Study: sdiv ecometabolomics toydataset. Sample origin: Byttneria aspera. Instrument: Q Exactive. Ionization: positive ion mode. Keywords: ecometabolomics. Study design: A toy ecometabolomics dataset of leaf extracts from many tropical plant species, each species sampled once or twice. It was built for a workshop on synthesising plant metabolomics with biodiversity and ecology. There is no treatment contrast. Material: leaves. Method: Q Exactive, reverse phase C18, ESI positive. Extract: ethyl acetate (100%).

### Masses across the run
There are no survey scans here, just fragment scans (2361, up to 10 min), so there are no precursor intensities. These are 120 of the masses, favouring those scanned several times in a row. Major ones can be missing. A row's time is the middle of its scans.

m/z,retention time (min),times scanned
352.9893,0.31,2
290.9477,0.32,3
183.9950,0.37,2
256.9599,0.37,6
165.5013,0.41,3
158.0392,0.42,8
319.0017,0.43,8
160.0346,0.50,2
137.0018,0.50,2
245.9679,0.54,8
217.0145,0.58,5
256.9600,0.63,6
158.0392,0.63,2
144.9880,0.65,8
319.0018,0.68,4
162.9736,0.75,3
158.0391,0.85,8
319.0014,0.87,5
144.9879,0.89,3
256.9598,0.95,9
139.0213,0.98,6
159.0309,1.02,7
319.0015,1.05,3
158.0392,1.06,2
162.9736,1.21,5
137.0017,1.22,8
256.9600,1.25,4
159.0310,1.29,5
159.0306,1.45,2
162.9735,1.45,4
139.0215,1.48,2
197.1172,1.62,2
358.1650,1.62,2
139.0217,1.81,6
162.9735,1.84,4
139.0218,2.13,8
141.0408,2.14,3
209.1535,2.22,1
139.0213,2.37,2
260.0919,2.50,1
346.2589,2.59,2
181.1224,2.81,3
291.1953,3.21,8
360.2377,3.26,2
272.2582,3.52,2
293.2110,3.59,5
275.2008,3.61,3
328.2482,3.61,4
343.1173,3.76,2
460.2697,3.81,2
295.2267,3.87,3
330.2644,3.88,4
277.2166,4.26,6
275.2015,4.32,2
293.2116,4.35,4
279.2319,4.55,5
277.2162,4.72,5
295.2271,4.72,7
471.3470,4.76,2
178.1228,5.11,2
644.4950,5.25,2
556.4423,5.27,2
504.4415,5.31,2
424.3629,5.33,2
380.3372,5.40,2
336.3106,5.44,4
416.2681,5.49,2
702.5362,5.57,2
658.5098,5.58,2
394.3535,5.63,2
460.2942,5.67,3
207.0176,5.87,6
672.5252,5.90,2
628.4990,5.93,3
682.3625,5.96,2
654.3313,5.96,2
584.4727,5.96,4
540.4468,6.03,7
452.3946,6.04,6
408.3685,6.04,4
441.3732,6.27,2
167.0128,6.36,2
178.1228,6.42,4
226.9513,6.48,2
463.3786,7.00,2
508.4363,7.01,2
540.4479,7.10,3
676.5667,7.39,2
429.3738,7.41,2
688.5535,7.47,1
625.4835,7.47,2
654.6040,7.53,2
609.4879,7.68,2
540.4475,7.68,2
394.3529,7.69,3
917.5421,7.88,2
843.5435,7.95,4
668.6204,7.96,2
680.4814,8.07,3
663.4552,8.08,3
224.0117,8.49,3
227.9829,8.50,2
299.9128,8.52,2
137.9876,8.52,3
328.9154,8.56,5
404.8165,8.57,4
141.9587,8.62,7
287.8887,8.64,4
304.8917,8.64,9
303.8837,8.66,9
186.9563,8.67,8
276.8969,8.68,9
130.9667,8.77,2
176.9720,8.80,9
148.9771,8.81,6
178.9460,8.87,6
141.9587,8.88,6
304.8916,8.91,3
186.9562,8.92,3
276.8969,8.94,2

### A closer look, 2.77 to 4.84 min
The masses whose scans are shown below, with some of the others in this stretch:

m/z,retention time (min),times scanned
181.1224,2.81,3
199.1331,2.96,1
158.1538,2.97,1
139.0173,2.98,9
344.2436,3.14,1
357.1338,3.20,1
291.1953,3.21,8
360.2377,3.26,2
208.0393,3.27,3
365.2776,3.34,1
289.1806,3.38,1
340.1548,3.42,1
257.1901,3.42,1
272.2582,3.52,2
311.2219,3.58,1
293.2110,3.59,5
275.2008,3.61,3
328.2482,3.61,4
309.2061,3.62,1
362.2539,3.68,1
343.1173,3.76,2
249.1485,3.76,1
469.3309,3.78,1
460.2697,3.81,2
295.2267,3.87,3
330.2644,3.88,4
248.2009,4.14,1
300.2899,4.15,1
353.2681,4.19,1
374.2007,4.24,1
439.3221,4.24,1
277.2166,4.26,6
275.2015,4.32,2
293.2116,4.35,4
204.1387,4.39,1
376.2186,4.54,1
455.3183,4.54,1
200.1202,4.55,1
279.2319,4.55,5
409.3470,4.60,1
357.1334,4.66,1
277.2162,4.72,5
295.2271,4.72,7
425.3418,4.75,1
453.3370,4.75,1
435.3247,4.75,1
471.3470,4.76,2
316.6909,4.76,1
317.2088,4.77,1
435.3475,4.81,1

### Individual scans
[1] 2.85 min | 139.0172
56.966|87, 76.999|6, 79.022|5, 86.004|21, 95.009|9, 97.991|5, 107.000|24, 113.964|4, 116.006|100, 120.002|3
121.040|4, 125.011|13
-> Likely calcium adduct ion: CaC4H7N2O+.

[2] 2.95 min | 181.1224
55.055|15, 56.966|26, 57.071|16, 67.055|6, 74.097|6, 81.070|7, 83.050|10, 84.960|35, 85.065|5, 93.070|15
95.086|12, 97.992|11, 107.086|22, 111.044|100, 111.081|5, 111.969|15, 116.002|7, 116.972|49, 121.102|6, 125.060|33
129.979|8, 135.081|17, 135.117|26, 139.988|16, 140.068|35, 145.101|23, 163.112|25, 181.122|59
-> The ion is C11H17O2+.
Peak formulas, by exact mass:
  181.122 precursor
  163.112 C11H15O+ loss of H2O
  145.101 C11H13+ loss of 2 H2O
  135.117 C10H15+ loss of CH2O2
  135.081 C9H11O+ loss of C2H6O
  125.060 C7H9O2+ loss of C4H8
  121.102 C9H13+ loss of C2H4O2
  111.081 C7H11O+ loss of C4H6O
  111.044 C6H7O2+ loss of C5H10
  107.086 C8H11+ loss of C3H6O2
  95.086 C7H11+ loss of C4H6O2
  93.070 C7H9+ loss of C4H8O2
  85.065 C5H9O+ loss of C6H8O
  83.050 C5H7O+ loss of C6H10O
  81.070 C6H9+
  67.055 C5H7+
  57.071 C4H9+
  55.055 C4H7+

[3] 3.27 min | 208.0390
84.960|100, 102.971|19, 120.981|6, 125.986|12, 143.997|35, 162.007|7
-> Likely calcium adduct ion: CaC7H10N3O2+.

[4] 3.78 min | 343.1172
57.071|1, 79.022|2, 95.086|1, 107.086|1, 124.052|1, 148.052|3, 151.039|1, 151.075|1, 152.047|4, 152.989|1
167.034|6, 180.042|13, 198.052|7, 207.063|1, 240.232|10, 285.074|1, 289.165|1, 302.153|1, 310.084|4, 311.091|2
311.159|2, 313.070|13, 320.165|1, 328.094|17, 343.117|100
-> Ion C19H19O6+, likely [M+H]+ of C19H18O6; structure open. Likely class: Isoflavonoids.
Peak formulas, by exact mass:
  343.117 precursor
  328.094 C18H16O6+•
  313.070 C17H13O6+ loss of C2H6
  311.091 C18H15O5+ loss of CH4O
  310.084 C18H14O5+•
  198.052 C9H10O5+•
  180.042 C9H8O4+•
  167.034 C8H7O4+
  152.047 C8H8O3+•
  151.075 C9H11O2+
  148.052 C9H8O2+•
  95.086 C7H11+

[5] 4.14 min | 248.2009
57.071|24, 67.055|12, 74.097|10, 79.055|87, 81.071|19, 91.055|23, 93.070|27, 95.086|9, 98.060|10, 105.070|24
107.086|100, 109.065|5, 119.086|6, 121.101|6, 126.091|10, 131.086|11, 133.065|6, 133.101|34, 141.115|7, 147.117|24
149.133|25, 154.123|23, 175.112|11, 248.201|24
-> Likely the lipid FA 12:4 amide of isobutylamine (C16H25NO, [M+H]+).
Peak formulas, by exact mass:
  248.201 precursor
  175.112 C12H15O+ loss of C4H11N
  154.123 C9H16NO+ loss of C7H10
  149.133 C11H17+ loss of C5H9NO
  147.117 C11H15+
  133.101 C10H13+
  133.065 C9H9O+
  131.086 C10H11+
  126.091 C7H12NO+
  121.101 C9H13+
  119.086 C9H11+
  109.065 C7H9O+
  107.086 C8H11+
  105.070 C8H9+
  98.060 C5H8NO+
  95.086 C7H11+
  93.070 C7H9+
  91.055 C7H7+
  81.071 C6H9+
  79.055 C6H7+
  74.097 C4H12N+
  67.055 C5H7+
  57.071 C4H9+

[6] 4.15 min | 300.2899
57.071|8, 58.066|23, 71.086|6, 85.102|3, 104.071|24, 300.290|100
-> The ion is C18H38NO2+.
Structure candidates, most likely first:
  laurcetium, CCCCCCCCCCCC[N+](C)(C)CC(=O)OCC as [M]+, p=0.06
  carboxymethyl-dimethyl-tetradecylazanium, CCCCCCCCCCCCCC[N+](C)(C)CC(=O)O as [M+H]+, p=0.04
  other, p=0.90
Peak formulas, by exact mass:
  300.290 precursor
  104.071 C4H10NO2+
  85.102 C6H13+
  71.086 C5H11+
  58.066 C3H8N+
  57.071 C4H9+

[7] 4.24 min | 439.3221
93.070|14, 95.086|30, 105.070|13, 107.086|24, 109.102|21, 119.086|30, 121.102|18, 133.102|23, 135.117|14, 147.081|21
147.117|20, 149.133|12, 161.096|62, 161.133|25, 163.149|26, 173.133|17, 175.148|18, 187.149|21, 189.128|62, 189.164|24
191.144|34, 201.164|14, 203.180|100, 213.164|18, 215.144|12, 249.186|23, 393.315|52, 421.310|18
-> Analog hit: 3-Hydroxy-11-ursen-28,13-olide | CC1CCC23CCC4(C)C5(C)CCC6C(C)(C)C(O)CCC6(C)C5C=CC4(OC2=O)C3C1C | [M+H-H2O]+ | delta +1.9793 | +O -CH2. Ion formula C29H43O3+. The formula is firmer than the structure.
Peak formulas, by exact mass:
  393.315 C28H41O+ loss of CH2O2
  215.144 C15H19O+
  213.164 C16H21+
  203.180 C15H23+
  201.164 C15H21+
  191.144 C13H19O+
  189.164 C14H21+
  189.128 C13H17O+
  187.149 C14H19+
  175.148 C13H19+
  173.133 C13H17+
  163.149 C12H19+
  161.133 C12H17+
  161.096 C11H13O+
  149.133 C11H17+
  147.117 C11H15+
  147.081 C10H11O+
  135.117 C10H15+
  133.102 C10H13+
  121.102 C9H13+
  119.086 C9H11+
  109.102 C8H13+
  107.086 C8H11+
  105.070 C8H9+
  95.086 C7H11+
  93.070 C7H9+

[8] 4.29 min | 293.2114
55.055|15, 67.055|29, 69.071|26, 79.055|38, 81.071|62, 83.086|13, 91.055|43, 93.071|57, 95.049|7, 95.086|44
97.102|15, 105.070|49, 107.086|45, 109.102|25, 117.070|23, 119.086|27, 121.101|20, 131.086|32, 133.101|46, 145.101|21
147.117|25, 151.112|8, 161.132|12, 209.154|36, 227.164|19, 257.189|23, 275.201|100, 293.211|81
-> The ion is C18H29O3+. Likely class: Fatty Acyls.
Peak formulas, by exact mass:
  293.211 precursor
  275.201 C18H27O2+ loss of H2O
  257.189 C18H25O+ loss of 2 H2O
  227.164 C13H23O3+ loss of C5H6
  209.154 C13H21O2+ loss of C5H8O
  161.132 C12H17+
  151.112 C10H15O+
  147.117 C11H15+
  145.101 C11H13+
  133.101 C10H13+
  131.086 C10H11+
  121.101 C9H13+
  119.086 C9H11+
  117.070 C9H9+
  109.102 C8H13+
  107.086 C8H11+
  105.070 C8H9+
  97.102 C7H13+
  95.086 C7H11+
  95.049 C6H7O+
  93.071 C7H9+
  91.055 C7H7+
  83.086 C6H11+
  81.071 C6H9+
  79.055 C6H7+
  69.071 C5H9+
  67.055 C5H7+
  55.055 C4H7+

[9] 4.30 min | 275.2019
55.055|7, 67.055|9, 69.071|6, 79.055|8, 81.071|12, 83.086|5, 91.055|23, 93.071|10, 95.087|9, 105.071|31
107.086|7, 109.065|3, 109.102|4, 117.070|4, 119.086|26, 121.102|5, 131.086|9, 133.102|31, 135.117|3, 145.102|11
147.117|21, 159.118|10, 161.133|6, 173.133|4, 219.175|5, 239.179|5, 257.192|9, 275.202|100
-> The ion is C18H27O2+. Likely class: Fatty Acyls.
Peak formulas, by exact mass:
  275.202 precursor
  257.192 C18H25O+ loss of H2O
  239.179 C18H23+ loss of 2 H2O
  219.175 C15H23O+ loss of C3H4O
  173.133 C13H17+
  161.133 C12H17+
  159.118 C12H15+
  147.117 C11H15+
  145.102 C11H13+
  135.117 C10H15+
  133.102 C10H13+
  131.086 C10H11+
  121.102 C9H13+
  119.086 C9H11+
  117.070 C9H9+
  109.102 C8H13+
  109.065 C7H9O+
  107.086 C8H11+
  105.071 C8H9+
  95.087 C7H11+
  93.071 C7H9+
  91.055 C7H7+
  83.086 C6H11+
  81.071 C6H9+
  79.055 C6H7+
  69.071 C5H9+
  67.055 C5H7+
  55.055 C4H7+

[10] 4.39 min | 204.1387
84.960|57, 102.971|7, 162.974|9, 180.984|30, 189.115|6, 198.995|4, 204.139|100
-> Reads as inorganic or metal-containing ion.

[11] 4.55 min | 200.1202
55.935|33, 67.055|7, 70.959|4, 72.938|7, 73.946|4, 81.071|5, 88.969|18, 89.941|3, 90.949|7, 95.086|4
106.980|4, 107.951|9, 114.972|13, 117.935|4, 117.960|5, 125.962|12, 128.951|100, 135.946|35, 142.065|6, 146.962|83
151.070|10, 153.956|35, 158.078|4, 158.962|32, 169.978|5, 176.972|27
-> Unassigned.

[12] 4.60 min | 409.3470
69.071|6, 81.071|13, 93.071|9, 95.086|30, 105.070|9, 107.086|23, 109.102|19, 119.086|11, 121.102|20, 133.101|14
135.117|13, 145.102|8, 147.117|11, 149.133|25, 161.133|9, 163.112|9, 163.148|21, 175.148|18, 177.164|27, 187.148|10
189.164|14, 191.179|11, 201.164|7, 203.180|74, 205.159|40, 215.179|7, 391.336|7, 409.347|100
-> Level 3: related to the [M+H-H2O]+ ion of Ursolic acid, CC1CCC2(C(=O)O)CCC3(C)C(=CCC4C5(C)CCC(O)C(C)(C)C5CCC43C)C2C1C, with -CH2O (-30.0106 Da). Ion formula C29H45O+. Treat the relationship as a lead only.
Peak formulas, by exact mass:
  409.347 precursor
  215.179 C16H23+
  205.159 C14H21O+
  203.180 C15H23+
  201.164 C15H21+
  191.179 C14H23+
  189.164 C14H21+
  187.148 C14H19+
  177.164 C13H21+
  175.148 C13H19+
  163.148 C12H19+
  161.133 C12H17+
  149.133 C11H17+
  147.117 C11H15+
  145.102 C11H13+
  135.117 C10H15+
  133.101 C10H13+
  121.102 C9H13+
  119.086 C9H11+
  109.102 C8H13+
  107.086 C8H11+
  105.070 C8H9+
  95.086 C7H11+
  93.071 C7H9+
  81.071 C6H9+
  69.071 C5H9+

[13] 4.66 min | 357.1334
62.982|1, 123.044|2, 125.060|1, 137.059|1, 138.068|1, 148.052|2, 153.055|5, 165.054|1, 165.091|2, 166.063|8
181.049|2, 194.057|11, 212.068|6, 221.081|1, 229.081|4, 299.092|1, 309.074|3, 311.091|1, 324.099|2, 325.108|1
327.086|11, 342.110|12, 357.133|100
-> Ion C20H21O6+, likely [M+H]+ of C20H20O6; structure open.
Peak formulas, by exact mass:
  357.133 precursor
  342.110 C19H18O6+•
  327.086 C18H15O6+ loss of C2H6
  325.108 C19H17O5+ loss of CH4O
  324.099 C19H16O5+•
  311.091 C18H15O5+ loss of C2H6O
  299.092 C17H15O5+ loss of C3H6O
  221.081 C12H13O4+
  212.068 C10H12O5+•
  194.057 C10H10O4+•
  181.049 C9H9O4+
  166.063 C9H10O3+•
  165.091 C10H13O2+
  165.054 C9H9O3+
  153.055 C8H9O3+
  148.052 C9H8O2+•
  137.059 C8H9O2+
  125.060 C7H9O2+
  123.044 C7H7O2+

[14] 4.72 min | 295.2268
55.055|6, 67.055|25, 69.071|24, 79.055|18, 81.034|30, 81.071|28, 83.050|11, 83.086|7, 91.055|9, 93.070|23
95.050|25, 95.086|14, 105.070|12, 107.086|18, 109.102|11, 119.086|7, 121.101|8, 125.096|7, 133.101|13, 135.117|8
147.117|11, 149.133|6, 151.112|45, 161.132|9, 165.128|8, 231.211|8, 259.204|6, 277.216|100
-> The ion is C18H31O3+.
Peak formulas, by exact mass:
  277.216 C18H29O2+ loss of H2O
  231.211 C17H27+ loss of CH2O2 + H2O
  165.128 C11H17O+
  161.132 C12H17+
  151.112 C10H15O+
  149.133 C11H17+
  147.117 C11H15+
  135.117 C10H15+
  133.101 C10H13+
  125.096 C8H13O+
  121.101 C9H13+
  119.086 C9H11+
  109.102 C8H13+
  107.086 C8H11+
  105.070 C8H9+
  95.086 C7H11+
  95.050 C6H7O+
  93.070 C7H9+
  91.055 C7H7+
  83.086 C6H11+
  83.050 C5H7O+
  81.071 C6H9+
  81.034 C5H5O+
  79.055 C6H7+
  69.071 C5H9+
  67.055 C5H7+
  55.055 C4H7+

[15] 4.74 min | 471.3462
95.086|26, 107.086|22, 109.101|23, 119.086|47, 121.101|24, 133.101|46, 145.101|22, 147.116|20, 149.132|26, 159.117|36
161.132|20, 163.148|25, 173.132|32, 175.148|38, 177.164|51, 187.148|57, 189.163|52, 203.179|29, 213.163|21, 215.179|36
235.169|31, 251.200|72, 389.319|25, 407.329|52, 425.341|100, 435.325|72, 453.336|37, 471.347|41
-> The ion is C30H47O4+. Likely class: Prenol lipids.
Peak formulas, by exact mass:
  471.347 precursor
  453.336 C30H45O3+ loss of H2O
  435.325 C30H43O2+ loss of 2 H2O
  425.341 C29H45O2+ loss of CH2O2
  407.329 C29H43O+ loss of CH2O2 + H2O
  389.319 C29H41+
  251.200 C16H27O2+
  235.169 C15H23O2+
  215.179 C16H23+
  213.163 C16H21+
  203.179 C15H23+
  189.163 C14H21+
  187.148 C14H19+
  177.164 C13H21+
  175.148 C13H19+
  173.132 C13H17+
  163.148 C12H19+
  161.132 C12H17+
  159.117 C12H15+
  149.132 C11H17+
  147.116 C11H15+
  145.101 C11H13+
  133.101 C10H13+
  121.101 C9H13+
  119.086 C9H11+
  109.101 C8H13+
  107.086 C8H11+
  95.086 C7H11+

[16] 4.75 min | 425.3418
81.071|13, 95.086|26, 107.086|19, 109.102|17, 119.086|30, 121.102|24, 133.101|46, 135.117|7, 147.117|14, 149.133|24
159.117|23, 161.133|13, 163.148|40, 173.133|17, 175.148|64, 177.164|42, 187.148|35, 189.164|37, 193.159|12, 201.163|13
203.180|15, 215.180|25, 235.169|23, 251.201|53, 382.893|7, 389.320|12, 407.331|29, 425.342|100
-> The ion is C29H45O2+.
Peak formulas, by exact mass:
  425.342 precursor
  407.331 C29H43O+ loss of H2O
  389.320 C29H41+ loss of 2 H2O
  251.201 C16H27O2+
  235.169 C15H23O2+
  215.180 C16H23+
  203.180 C15H23+
  201.163 C15H21+
  193.159 C13H21O+
  189.164 C14H21+
  187.148 C14H19+
  177.164 C13H21+
  175.148 C13H19+
  173.133 C13H17+
  163.148 C12H19+
  161.133 C12H17+
  159.117 C12H15+
  149.133 C11H17+
  147.117 C11H15+
  135.117 C10H15+
  133.101 C10H13+
  121.102 C9H13+
  119.086 C9H11+
  109.102 C8H13+
  107.086 C8H11+
  95.086 C7H11+
  81.071 C6H9+

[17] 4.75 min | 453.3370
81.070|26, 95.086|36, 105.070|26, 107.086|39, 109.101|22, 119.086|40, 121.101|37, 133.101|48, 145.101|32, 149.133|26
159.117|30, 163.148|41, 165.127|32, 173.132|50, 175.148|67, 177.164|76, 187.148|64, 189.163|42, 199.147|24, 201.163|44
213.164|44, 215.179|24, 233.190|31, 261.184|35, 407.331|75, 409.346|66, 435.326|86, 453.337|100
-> The ion is C30H45O3+. Likely class: Prenol lipids.
Peak formulas, by exact mass:
  453.337 precursor
  435.326 C30H43O2+ loss of H2O
  409.346 C29H45O+ loss of CO2
  407.331 C29H43O+ loss of CH2O2
  261.184 C17H25O2+
  233.190 C16H25O+
  215.179 C16H23+
  213.164 C16H21+
  201.163 C15H21+
  199.147 C15H19+
  189.163 C14H21+
  187.148 C14H19+
  177.164 C13H21+
  175.148 C13H19+
  173.132 C13H17+
  165.127 C11H17O+
  163.148 C12H19+
  159.117 C12H15+
  149.133 C11H17+
  145.101 C11H13+
  133.101 C10H13+
  121.101 C9H13+
  119.086 C9H11+
  109.101 C8H13+
  107.086 C8H11+
  105.070 C8H9+
  95.086 C7H11+
  81.070 C6H9+

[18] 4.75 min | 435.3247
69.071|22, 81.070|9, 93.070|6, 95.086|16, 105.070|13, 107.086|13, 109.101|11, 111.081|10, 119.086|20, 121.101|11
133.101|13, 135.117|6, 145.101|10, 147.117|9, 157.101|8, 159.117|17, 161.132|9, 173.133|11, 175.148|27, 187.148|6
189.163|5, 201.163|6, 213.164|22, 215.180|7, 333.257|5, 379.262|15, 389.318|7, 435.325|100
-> The ion is C30H43O2+.
Peak formulas, by exact mass:
  435.325 precursor
  379.262 C26H35O2+ loss of C4H8
  333.257 C25H33+
  215.180 C16H23+
  213.164 C16H21+
  201.163 C15H21+
  189.163 C14H21+
  187.148 C14H19+
  175.148 C13H19+
  173.133 C13H17+
  161.132 C12H17+
  159.117 C12H15+
  157.101 C12H13+
  147.117 C11H15+
  145.101 C11H13+
  135.117 C10H15+
  133.101 C10H13+
  121.101 C9H13+
  119.086 C9H11+
  111.081 C7H11O+
  109.101 C8H13+
  107.086 C8H11+
  105.070 C8H9+
  95.086 C7H11+
  93.070 C7H9+
  81.070 C6H9+
  69.071 C5H9+

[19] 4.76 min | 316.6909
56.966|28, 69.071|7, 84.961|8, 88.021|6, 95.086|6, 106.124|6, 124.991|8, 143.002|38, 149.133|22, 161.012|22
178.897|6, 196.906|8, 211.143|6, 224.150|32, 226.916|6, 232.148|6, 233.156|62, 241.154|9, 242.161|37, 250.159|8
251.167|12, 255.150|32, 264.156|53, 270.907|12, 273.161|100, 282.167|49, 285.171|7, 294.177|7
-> Not annotated.

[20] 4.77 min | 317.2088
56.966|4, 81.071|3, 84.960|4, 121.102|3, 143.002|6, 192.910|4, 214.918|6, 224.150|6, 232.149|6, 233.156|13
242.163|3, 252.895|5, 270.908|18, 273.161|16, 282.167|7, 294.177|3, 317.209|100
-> Ion formula probably C18H30NaO3+. This scan alone may not settle the call.

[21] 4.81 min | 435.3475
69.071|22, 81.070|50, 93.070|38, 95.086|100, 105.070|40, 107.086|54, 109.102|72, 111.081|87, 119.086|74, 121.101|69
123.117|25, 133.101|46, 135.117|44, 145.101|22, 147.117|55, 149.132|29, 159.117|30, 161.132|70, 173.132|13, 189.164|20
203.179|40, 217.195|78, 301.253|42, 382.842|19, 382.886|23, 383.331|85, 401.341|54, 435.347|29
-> The ion is C27H47O4+.
Peak formulas, by exact mass:
  435.347 precursor
  301.253 C21H33O+
  217.195 C16H25+
  203.179 C15H23+
  189.164 C14H21+
  173.132 C13H17+
  161.132 C12H17+
  159.117 C12H15+
  149.132 C11H17+
  147.117 C11H15+
  145.101 C11H13+
  135.117 C10H15+
  133.101 C10H13+
  123.117 C9H15+
  121.101 C9H13+
  119.086 C9H11+
  111.081 C7H11O+
  109.102 C8H13+
  107.086 C8H11+
  105.070 C8H9+
  95.086 C7H11+
  93.070 C7H9+
  81.070 C6H9+
  69.071 C5H9+

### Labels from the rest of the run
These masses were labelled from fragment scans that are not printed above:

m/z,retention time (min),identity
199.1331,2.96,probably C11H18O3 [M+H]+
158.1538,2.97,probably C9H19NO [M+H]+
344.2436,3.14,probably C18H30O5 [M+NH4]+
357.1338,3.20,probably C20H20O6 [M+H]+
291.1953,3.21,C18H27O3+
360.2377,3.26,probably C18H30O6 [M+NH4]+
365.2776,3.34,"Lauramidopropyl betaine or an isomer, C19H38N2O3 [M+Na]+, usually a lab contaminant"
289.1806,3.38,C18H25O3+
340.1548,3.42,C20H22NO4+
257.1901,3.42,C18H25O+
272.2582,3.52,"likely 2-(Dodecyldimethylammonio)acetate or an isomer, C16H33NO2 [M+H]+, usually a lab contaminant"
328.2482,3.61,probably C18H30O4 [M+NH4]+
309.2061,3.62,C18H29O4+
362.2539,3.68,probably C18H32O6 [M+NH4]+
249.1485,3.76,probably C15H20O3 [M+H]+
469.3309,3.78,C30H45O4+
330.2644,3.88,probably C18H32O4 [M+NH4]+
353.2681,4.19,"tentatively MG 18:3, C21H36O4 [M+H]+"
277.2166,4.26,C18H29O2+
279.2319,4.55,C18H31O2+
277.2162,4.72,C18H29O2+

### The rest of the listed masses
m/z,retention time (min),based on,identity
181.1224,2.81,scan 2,C11H17O2+
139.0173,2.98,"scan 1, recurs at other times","probably a calcium adduct ion (perhaps background, or a peak's tail)"
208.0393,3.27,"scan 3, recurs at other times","probably a calcium adduct ion (perhaps background, or a peak's tail)"
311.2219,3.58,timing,probably [M+H]+ of the molecule that gives 328.2482 (C18H30O4)
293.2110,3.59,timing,probably [M+H-H2O]+ of the molecule that gives 328.2482 (C18H30O4)
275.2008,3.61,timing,probably [M+H-2H2O]+ of the molecule that gives 328.2482 (C18H30O4)
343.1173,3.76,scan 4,probably C19H18O6 [M+H]+
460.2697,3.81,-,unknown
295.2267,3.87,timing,probably [M+H-H2O]+ of the molecule that gives 330.2644 (C18H32O4)
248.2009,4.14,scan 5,"likely FA 12:4 amide of isobutylamine, C16H25NO [M+H]+"
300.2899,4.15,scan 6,C18H38NO2+
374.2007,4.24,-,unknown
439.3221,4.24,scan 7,C29H43O3+
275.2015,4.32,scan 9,C18H27O2+
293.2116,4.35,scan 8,C18H29O3+
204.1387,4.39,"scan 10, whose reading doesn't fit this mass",unknown
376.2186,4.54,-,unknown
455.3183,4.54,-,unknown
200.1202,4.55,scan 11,unknown
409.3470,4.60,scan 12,C29H45O+
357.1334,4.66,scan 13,probably C20H20O6 [M+H]+
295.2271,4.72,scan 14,C18H31O3+
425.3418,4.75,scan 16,C29H45O2+
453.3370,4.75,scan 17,C30H45O3+
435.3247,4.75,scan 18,C30H43O2+
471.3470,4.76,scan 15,C30H47O4+
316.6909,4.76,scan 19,unknown
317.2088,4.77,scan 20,tentatively C18H30NaO3+
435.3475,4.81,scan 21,C27H47O4+

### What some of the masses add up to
- At 3.61 min, 4 masses probably come from one molecule, C18H30O4: 328.2482 [M+NH4]+, 311.2219 [M+H]+, 293.2110 [M+H-H2O]+ and 275.2008 [M+H-2H2O]+.
- At 3.88 min, 2 masses probably come from one molecule, C18H32O4: 330.2644 [M+NH4]+ and 295.2267 [M+H-H2O]+.